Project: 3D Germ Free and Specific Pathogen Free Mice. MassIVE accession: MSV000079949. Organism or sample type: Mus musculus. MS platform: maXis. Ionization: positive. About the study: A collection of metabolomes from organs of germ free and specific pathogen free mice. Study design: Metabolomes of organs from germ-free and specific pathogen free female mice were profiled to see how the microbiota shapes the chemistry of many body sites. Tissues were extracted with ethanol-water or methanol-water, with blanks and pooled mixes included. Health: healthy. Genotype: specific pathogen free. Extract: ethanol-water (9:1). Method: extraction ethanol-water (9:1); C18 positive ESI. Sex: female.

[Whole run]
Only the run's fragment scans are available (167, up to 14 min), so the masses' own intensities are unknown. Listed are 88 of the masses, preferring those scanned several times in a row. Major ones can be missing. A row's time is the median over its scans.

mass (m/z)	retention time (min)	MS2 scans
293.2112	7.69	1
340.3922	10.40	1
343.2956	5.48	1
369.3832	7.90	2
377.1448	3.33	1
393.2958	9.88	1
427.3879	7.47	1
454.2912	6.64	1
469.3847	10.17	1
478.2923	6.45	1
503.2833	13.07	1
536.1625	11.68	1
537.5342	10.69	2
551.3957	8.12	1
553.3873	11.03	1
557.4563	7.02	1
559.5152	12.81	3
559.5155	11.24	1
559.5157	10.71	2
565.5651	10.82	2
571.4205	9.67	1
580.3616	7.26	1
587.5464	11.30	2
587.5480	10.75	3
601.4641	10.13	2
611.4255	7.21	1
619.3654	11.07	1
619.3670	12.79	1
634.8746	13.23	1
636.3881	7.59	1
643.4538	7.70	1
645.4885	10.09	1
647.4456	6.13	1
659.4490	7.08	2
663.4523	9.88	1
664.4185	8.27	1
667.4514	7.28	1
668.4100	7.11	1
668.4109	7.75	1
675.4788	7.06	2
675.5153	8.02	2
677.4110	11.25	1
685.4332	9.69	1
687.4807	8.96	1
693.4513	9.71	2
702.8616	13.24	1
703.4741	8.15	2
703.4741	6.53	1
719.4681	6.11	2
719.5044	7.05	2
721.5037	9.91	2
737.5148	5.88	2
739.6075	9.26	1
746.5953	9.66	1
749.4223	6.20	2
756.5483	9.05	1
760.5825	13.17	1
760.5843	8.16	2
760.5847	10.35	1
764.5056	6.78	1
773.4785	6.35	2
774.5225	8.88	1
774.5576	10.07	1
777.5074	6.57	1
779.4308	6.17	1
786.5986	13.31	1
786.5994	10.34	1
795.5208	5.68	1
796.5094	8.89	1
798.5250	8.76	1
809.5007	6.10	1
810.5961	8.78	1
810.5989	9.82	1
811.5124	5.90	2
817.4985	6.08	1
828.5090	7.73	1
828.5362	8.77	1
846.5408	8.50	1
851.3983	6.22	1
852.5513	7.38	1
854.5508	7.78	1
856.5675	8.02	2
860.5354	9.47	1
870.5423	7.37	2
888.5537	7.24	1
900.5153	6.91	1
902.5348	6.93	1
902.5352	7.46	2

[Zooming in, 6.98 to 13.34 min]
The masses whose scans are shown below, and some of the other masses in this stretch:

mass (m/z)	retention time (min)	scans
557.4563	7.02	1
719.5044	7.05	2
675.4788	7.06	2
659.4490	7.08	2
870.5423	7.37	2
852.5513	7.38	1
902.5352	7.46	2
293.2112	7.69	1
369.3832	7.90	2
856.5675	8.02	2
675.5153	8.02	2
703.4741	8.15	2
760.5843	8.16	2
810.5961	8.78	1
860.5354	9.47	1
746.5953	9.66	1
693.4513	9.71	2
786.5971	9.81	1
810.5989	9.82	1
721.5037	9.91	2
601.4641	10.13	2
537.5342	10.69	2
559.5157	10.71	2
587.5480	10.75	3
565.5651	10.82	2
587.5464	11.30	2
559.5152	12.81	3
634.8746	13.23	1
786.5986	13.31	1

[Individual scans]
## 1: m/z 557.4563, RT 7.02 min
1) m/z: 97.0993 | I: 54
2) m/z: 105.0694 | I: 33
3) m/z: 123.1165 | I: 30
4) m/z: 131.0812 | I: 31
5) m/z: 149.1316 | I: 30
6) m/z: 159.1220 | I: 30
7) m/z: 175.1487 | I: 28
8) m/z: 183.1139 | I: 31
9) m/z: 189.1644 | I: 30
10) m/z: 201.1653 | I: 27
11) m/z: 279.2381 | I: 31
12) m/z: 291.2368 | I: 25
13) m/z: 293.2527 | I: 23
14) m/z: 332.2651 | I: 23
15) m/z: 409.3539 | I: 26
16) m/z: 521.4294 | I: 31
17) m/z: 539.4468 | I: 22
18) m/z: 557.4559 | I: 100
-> Ion formula probably C36H61O4+. Some main peaks are unassigned, so the spectrum may be mixed.

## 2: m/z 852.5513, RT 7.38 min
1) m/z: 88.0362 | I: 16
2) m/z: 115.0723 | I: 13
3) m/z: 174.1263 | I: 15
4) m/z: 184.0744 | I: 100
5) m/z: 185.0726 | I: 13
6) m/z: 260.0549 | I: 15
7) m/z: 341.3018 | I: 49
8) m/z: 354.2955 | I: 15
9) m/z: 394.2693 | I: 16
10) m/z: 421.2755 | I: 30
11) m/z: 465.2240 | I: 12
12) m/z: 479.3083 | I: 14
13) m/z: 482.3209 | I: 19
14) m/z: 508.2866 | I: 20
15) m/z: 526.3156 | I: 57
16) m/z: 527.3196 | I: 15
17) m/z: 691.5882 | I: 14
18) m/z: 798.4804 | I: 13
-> Fragments are those of a phosphatidylcholine. Mass fits PC 42:11, C50H78NO8P, as [M+H]+. Sum composition; the individual chains are not resolved.
Peaks:
  260.0549 C13H10NO5+
  394.2693 C19H41NO5P+
  421.2755 C28H37O3+
  465.2240 C35H29O+
  691.5882 C46H77NO3+•

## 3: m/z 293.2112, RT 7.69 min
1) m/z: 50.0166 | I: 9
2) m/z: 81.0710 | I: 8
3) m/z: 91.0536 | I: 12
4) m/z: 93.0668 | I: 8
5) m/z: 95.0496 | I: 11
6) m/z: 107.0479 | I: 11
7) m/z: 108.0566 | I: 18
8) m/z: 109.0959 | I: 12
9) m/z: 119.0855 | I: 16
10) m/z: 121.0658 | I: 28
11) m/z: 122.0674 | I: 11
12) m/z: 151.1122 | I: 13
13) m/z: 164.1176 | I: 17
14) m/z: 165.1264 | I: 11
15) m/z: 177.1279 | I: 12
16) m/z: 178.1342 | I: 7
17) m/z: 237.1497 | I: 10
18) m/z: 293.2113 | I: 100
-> Ion formula probably C18H29O3+.

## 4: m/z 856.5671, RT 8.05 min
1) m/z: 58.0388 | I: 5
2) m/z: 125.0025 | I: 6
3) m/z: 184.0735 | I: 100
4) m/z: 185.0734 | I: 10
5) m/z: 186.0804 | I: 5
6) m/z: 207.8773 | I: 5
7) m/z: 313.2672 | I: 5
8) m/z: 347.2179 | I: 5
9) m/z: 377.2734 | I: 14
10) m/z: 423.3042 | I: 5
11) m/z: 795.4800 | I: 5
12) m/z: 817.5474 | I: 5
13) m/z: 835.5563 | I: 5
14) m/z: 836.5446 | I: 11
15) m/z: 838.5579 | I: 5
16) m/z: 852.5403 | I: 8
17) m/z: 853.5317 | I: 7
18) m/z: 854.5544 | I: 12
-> Ion C46H83NO11P+, likely [M+H]+ of C46H82NO11P; structure open. Confidence 0.75. Likely class: Glycerophospholipids.
Peaks:
  377.2734 C26H35NO+•
  838.5579 C46H81NO10P+

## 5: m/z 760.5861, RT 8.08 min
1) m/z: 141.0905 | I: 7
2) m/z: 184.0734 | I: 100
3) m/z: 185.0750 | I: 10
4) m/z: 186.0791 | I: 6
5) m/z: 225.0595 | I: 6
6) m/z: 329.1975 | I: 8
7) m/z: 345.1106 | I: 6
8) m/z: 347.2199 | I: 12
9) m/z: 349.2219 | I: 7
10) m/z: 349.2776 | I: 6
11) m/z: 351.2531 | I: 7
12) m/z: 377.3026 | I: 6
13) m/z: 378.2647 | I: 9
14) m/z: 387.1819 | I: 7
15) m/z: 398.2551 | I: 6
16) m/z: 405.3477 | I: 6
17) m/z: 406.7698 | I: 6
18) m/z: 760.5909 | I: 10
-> Lipid: PC 34:1 (C42H82NO8P, [M+H]+). Sum composition; the individual chains are not resolved.
Peaks:
  141.0905 C8H13O2+
  347.2199 C21H31O4+
  351.2531 C21H35O4+
  378.2647 C22H36NO4+
  405.3477 C23H50O3P+
  760.5909 precursor

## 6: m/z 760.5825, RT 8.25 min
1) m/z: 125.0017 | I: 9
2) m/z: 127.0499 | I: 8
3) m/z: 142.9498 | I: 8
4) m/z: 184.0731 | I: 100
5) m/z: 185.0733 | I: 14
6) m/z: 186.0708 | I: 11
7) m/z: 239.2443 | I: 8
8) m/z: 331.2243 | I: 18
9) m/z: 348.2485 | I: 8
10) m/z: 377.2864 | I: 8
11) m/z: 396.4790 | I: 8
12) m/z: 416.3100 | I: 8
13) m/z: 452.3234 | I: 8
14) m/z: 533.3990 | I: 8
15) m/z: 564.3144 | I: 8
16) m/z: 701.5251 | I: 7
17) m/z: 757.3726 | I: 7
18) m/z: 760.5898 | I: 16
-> Fragments are those of a phosphatidylcholine. Mass fits PC 34:1, C42H82NO8P, as [M+H]+. Sum composition; the individual chains are not resolved.
Peaks:
  533.3990 C29H58O6P+
  760.5898 precursor

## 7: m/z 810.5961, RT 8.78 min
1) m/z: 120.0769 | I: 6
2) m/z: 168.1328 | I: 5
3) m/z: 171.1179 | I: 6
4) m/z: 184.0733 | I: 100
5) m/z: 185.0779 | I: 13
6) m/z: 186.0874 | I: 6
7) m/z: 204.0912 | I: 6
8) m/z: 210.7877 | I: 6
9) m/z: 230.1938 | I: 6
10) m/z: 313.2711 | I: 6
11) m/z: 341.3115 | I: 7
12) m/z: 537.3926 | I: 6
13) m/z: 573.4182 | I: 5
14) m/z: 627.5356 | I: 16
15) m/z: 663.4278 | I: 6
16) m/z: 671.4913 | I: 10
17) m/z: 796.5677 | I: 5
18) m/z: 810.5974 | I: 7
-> Lipid: PC 38:4 (C46H84NO8P, [M+H]+).
Peaks:
  171.1179 C13H15+
  537.3926 C28H58O7P+
  627.5356 C41H71O4+
  671.4913 C37H70NO7P+•
  810.5974 precursor

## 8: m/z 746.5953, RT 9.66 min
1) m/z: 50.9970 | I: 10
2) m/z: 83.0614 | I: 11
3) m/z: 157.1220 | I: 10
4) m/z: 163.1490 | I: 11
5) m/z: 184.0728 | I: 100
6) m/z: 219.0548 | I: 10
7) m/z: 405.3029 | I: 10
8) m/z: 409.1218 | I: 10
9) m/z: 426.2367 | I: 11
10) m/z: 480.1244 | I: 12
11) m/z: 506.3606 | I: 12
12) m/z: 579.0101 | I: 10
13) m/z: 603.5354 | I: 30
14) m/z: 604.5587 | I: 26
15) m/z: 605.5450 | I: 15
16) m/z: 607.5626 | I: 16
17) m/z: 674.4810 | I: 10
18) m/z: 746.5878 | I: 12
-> Fragments with one fitting formula: 163.1490 C12H19+, 83.0614 C4H7N2+.

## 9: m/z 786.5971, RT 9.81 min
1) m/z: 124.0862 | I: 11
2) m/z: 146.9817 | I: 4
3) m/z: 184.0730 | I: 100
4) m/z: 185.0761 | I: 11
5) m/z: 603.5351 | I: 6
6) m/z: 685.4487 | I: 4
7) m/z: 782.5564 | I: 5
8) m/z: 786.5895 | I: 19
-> The ion is C44H85NO8P+. Confidence 0.95. Likely class: Glycerophospholipids.
Peaks:
  603.5351 C39H71O4+

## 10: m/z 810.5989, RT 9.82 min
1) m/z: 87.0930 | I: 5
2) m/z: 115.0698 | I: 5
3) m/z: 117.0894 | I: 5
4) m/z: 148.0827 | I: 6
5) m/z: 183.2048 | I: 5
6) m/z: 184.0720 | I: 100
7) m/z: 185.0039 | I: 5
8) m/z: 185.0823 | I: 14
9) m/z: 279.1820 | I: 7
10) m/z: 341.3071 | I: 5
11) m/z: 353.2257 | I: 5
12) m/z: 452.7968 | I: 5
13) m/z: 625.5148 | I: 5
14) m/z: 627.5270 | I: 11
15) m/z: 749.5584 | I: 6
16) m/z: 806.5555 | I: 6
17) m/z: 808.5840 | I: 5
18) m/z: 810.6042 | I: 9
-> Lipid: PC 38:4 (C46H84NO8P, [M+H]+). Sum composition; the individual chains are not resolved.
Peaks:
  625.5148 C34H74O7P+
  810.6042 precursor

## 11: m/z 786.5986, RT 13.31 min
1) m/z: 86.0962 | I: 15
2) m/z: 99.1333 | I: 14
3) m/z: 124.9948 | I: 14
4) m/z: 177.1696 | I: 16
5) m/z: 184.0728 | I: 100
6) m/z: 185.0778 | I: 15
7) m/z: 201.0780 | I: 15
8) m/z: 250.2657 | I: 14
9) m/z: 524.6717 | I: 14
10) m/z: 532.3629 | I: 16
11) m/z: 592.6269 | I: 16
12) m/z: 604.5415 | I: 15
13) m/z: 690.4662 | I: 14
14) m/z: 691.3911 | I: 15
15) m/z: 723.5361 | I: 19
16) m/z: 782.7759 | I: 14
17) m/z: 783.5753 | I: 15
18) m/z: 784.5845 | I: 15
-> [M+H]+ of PC 36:2, C44H84NO8P (rule-based lipid annotation). Only the total of carbons and double bonds is known.
Peaks:
  86.0962 C5H12N+
  201.0780 C12H11NO2+•
  723.5361 C42H76O7P+

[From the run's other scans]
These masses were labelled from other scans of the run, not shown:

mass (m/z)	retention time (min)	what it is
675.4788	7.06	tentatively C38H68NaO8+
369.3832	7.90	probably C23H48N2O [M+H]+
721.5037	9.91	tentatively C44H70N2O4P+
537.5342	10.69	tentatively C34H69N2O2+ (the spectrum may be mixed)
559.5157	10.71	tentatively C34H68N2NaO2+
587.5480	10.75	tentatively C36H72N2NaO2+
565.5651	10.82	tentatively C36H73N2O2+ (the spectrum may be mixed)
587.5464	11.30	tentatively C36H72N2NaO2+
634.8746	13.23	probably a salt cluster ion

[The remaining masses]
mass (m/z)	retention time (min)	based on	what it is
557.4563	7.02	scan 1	tentatively C36H61O4+ (the spectrum may be mixed)
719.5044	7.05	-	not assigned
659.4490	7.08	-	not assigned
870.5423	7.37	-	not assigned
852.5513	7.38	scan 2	PC 42:11, C50H78NO8P [M+H]+
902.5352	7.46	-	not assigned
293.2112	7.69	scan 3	tentatively C18H29O3+
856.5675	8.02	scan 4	probably C46H82NO11P [M+H]+
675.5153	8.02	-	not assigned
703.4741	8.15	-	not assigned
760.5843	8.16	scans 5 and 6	PC 34:1, C42H82NO8P [M+H]+
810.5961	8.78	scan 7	PC 38:4, C46H84NO8P [M+H]+
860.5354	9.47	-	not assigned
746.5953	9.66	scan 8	not assigned
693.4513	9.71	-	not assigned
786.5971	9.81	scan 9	C44H85NO8P+
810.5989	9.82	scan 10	PC 38:4, C46H84NO8P [M+H]+
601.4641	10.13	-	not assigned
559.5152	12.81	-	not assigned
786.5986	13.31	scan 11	PC 36:2, C44H84NO8P [M+H]+